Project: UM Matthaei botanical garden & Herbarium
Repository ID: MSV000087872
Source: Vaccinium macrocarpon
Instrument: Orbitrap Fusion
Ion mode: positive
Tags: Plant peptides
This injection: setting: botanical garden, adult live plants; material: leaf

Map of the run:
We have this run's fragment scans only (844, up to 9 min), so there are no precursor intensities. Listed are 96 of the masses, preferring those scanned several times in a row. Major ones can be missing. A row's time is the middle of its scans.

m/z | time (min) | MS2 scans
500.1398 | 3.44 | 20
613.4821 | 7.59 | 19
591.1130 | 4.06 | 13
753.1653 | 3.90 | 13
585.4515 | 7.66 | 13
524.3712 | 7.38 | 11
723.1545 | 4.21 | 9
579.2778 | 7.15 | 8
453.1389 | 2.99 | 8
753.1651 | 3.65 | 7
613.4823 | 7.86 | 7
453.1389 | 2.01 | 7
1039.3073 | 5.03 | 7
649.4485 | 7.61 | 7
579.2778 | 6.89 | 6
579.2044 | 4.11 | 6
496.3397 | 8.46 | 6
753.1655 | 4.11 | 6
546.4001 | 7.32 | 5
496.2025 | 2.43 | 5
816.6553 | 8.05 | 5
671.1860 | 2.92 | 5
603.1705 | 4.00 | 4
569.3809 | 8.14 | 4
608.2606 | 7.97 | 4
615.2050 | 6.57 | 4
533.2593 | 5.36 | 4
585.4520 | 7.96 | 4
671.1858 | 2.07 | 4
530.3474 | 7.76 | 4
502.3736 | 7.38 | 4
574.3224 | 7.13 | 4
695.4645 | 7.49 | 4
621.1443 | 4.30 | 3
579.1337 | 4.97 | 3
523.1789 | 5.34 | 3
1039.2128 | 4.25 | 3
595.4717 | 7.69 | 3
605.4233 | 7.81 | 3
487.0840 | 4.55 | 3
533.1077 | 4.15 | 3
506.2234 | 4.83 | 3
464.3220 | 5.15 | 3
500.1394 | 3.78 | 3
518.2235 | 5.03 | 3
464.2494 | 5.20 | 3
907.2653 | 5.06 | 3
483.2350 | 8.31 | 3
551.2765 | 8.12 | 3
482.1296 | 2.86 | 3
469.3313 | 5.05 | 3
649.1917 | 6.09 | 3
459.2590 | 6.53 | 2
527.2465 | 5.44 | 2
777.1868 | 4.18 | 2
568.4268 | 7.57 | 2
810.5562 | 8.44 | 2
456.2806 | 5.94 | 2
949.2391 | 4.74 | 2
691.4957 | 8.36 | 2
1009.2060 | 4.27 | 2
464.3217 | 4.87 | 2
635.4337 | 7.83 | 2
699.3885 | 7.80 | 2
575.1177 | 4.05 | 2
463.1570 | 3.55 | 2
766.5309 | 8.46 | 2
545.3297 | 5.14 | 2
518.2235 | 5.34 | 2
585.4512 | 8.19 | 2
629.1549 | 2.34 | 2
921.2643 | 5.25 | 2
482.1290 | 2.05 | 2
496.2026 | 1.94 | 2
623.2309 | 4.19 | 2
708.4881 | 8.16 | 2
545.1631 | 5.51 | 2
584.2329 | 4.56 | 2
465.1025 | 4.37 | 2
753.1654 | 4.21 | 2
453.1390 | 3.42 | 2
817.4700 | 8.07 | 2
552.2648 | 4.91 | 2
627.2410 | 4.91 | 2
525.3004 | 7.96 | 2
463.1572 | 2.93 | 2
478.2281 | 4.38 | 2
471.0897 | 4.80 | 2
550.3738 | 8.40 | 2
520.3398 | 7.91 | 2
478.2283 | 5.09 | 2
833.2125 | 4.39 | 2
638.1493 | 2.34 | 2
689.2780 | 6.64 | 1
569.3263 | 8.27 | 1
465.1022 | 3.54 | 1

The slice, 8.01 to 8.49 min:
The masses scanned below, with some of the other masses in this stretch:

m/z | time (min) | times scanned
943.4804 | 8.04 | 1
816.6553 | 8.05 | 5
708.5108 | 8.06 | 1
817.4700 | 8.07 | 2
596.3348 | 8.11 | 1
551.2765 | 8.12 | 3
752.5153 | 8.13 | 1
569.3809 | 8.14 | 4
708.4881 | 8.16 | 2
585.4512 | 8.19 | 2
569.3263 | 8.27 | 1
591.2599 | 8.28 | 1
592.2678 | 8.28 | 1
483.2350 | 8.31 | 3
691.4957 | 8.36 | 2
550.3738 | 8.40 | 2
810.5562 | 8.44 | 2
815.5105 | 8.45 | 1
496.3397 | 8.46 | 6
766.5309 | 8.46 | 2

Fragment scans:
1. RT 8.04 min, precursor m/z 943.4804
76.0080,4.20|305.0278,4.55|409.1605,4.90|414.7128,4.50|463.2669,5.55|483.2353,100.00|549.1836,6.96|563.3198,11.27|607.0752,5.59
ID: Best ion formula, uncertain: C52H72NaO14+. (p = 0.68).
Annotated peaks:
  m/z 483.2353 C26H36NaO7+
  m/z 463.2669 C24H40NaO7+
  m/z 409.1605 C31H21O+
  m/z 305.0278 C12H10NaO8+

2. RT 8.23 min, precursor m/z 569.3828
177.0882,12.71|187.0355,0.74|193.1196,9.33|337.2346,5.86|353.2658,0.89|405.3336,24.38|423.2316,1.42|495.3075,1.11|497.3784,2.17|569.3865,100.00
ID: The ion is C35H53O6+. This scan alone may not settle the call.

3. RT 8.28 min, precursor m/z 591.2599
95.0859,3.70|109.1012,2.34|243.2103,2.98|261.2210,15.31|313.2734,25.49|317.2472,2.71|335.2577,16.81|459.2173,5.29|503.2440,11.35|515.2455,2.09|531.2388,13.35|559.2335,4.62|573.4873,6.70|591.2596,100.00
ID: Neutral losses: CH4O to 559.2335, C2H4O2 to 531.2388, C5H8O4 to 459.2173. Fragments with one fitting formula: 109.1012 C8H13+, 95.0859 C7H11+. Ranked ion formulas (unconfirmed): C34H39O9+ 0.41; C22H43N2O16+ 0.14.

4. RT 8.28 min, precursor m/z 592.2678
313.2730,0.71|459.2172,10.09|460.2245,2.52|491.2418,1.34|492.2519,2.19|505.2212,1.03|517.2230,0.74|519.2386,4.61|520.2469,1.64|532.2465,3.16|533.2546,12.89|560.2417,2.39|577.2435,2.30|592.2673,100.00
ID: Neutral losses: CH4O to 560.2417, C2H4O2 to 532.2465, C5H8O4 to 460.2245. Ranked ion formulas (unconfirmed): C37H38NO6+ 0.09.

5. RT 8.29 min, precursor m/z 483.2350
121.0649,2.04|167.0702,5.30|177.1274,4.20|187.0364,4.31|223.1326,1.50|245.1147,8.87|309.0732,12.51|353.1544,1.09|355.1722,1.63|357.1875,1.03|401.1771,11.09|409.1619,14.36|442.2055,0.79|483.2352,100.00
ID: Best ion formula, uncertain: C26H36NaO7+. (p = 0.65).
Annotated peaks:
  m/z 483.2352 C26H36NaO7+ precursor
  m/z 409.1619 C22H26NaO6+ loss of C4H10O
  m/z 357.1875 C16H30NaO7+ loss of C10H6
  m/z 355.1722 C16H28NaO7+ loss of C10H8
  m/z 309.0732 C16H14NaO5+ loss of C10H22O2
  m/z 245.1147 C13H18NaO3+
  m/z 223.1326 C13H19O3+
  m/z 187.0364 C9H8NaO3+
  m/z 177.1274 C12H17O+
  m/z 167.0702 C9H11O3+
  m/z 121.0649 C8H9O+

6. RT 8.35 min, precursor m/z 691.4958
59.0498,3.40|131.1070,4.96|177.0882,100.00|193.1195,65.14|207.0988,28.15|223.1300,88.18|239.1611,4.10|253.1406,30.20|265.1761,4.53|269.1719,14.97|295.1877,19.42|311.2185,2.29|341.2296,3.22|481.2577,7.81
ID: Unassigned.

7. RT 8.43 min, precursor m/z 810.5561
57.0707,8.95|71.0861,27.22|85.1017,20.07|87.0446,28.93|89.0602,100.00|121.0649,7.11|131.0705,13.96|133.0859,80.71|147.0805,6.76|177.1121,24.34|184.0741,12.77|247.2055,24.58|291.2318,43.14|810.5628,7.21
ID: [M+NH4]+ of C41H76O14; a weak lead is CCCCCCCCCc1ccc(OCCOCCOCCOCCOCCOCCOCCOCCOCCOCCOCCOCCOCCO)cc1 or something close to it. (p = 0.52).
Ranked candidates for C41H76O14 [M+NH4]+:
  0.23 CCCCCCCCCc1ccc(OCCOCCOCCOCCOCCOCCOCCOCCOCCOCCOCCOCCOCCO)cc1
  0.05 CCCCCCC(C)(C)c1ccc(OCCOCCOCCOCCOCCOCCOCCOCCOCCOCCOCCOCCOCCO)cc1
  0.05 CCC(C)CCC(CC)c1ccc(OCCOCCOCCOCCOCCOCCOCCOCCOCCOCCOCCOCCOCCO)cc1
  0.03 CCCCCC(C)(CC)c1ccc(OCCOCCOCCOCCOCCOCCOCCOCCOCCOCCOCCOCCOCCO)cc1
  0.64 other
Annotated peaks:
  m/z 810.5628 C41H80NO14+ precursor
  m/z 291.2318 C19H31O2+
  m/z 247.2055 C17H27O+
  m/z 177.1121 C8H17O4+
  m/z 147.0805 C10H11O+
  m/z 133.0859 C6H13O3+
  m/z 131.0705 C6H11O3+
  m/z 121.0649 C8H9O+
  m/z 89.0602 C4H9O2+
  m/z 87.0446 C4H7O2+
  m/z 85.1017 C6H13+
  m/z 71.0861 C5H11+
  m/z 57.0707 C4H9+

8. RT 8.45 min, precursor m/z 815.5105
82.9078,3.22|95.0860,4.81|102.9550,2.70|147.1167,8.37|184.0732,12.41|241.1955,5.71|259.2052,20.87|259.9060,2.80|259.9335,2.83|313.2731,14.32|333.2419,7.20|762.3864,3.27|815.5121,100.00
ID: Comes out with scan 7, and the two masses fit one molecule, C41H76O14, as [M+NH4]+ there and [M+Na]+ here. Going by this scan only: Fragments with one fitting formula: 147.1167 C11H15+, 95.0860 C7H11+.

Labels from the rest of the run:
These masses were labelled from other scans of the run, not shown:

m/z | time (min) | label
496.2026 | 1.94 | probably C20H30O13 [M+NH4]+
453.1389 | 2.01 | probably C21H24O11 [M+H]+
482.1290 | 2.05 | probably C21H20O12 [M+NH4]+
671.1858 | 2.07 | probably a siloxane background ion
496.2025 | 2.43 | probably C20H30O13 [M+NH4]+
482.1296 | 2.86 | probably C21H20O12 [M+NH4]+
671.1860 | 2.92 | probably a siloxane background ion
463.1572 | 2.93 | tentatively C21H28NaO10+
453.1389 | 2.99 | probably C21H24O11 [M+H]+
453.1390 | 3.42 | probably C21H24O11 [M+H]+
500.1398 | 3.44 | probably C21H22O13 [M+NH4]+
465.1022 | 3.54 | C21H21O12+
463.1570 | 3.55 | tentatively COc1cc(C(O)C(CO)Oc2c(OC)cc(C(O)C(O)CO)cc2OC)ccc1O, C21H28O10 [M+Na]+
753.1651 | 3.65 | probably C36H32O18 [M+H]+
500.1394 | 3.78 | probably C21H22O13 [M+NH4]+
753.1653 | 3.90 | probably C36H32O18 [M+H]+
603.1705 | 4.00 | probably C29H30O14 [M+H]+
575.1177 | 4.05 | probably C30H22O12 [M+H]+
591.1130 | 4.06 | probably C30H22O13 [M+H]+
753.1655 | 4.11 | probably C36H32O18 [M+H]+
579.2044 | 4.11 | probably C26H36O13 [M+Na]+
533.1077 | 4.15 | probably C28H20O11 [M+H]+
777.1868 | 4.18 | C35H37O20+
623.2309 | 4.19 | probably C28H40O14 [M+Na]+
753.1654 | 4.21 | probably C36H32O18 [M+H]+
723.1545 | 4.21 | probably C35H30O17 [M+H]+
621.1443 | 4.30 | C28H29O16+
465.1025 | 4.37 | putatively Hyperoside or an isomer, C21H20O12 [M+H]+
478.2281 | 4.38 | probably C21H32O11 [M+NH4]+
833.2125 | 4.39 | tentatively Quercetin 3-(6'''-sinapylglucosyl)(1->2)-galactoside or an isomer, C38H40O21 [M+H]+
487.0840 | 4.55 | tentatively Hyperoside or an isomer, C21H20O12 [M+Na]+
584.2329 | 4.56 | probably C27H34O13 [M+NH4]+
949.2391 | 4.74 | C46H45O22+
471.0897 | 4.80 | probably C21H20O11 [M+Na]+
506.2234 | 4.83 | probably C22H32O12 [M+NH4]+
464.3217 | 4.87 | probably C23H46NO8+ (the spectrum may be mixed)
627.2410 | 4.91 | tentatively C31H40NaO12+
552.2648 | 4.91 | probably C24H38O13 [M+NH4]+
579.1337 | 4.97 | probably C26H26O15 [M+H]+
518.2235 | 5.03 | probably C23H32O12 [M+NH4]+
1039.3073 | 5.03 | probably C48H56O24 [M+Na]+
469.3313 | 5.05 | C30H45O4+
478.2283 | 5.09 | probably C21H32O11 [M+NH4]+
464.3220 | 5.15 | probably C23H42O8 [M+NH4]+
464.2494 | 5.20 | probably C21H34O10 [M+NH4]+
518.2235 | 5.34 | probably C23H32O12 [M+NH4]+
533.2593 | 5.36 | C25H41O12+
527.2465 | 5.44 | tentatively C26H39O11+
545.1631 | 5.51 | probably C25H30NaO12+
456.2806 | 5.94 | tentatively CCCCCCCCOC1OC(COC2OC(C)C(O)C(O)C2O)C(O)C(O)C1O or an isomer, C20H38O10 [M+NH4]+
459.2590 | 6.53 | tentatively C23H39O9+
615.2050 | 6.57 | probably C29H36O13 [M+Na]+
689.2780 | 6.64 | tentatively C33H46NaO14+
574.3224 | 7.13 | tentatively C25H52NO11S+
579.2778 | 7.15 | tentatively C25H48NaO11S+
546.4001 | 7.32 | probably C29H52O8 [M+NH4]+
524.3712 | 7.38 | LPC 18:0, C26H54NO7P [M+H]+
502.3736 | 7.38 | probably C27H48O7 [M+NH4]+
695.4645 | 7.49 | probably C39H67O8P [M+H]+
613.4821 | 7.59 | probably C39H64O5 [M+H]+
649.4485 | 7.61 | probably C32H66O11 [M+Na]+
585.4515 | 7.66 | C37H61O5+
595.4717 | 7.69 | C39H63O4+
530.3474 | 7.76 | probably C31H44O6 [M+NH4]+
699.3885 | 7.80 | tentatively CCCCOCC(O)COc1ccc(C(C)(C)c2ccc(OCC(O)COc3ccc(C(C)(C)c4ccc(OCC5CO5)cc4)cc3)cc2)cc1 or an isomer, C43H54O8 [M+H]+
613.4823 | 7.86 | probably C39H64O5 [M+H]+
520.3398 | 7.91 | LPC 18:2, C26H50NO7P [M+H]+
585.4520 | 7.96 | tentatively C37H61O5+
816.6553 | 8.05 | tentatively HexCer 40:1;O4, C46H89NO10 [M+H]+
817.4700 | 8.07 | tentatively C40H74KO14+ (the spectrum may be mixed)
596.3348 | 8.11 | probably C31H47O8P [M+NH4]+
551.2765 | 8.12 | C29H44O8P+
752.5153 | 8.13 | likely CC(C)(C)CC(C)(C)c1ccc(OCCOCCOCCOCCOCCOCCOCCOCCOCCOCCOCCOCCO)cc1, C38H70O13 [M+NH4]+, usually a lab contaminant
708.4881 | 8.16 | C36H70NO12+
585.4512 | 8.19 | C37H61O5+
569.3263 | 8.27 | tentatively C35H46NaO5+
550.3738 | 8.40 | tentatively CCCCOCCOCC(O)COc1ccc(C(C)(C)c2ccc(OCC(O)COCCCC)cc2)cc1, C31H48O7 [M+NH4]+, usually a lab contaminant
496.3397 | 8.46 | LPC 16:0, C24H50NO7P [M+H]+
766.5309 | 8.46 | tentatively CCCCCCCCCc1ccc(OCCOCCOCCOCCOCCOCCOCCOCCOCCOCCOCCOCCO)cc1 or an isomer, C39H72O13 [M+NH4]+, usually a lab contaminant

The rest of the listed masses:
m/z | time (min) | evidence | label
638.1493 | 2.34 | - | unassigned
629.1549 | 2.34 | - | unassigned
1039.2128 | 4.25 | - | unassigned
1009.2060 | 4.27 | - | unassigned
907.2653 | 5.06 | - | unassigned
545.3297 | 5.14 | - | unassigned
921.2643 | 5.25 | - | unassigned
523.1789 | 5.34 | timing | probably [M+Na]+ of the molecule that gives 518.2235 (C23H32O12)
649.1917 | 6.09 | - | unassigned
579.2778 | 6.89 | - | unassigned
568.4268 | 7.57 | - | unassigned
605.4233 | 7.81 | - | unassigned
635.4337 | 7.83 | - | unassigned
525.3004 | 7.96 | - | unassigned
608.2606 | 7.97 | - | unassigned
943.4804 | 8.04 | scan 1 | tentatively C52H72NaO14+
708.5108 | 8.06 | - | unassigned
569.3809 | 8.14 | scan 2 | probably C35H53O6+
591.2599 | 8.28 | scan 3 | unassigned
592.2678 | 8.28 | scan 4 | unassigned
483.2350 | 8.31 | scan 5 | tentatively C26H36NaO7+
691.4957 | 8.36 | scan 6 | unassigned
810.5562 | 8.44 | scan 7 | tentatively CCCCCCCCCc1ccc(OCCOCCOCCOCCOCCOCCOCCOCCOCCOCCOCCOCCOCCO)cc1 or an isomer, C41H76O14 [M+NH4]+, usually a lab contaminant
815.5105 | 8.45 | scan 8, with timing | probably [M+Na]+ of the molecule that gives 810.5562 (C41H76O14), usually a lab contaminant

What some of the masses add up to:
- At 5.34 min, 2 masses probably come from one molecule, C23H32O12: 518.2235 [M+NH4]+ and 523.1789 [M+Na]+.
- At 8.44 min, 2 masses probably come from one molecule, tentatively CCCCCCCCCc1ccc(OCCOCCOCCOCCOCCOCCOCCOCCOCCOCCOCCOCCOCCO)cc1 or an isomer (C41H76O14), usually a lab contaminant: 810.5562 [M+NH4]+ and 815.5105 [M+Na]+.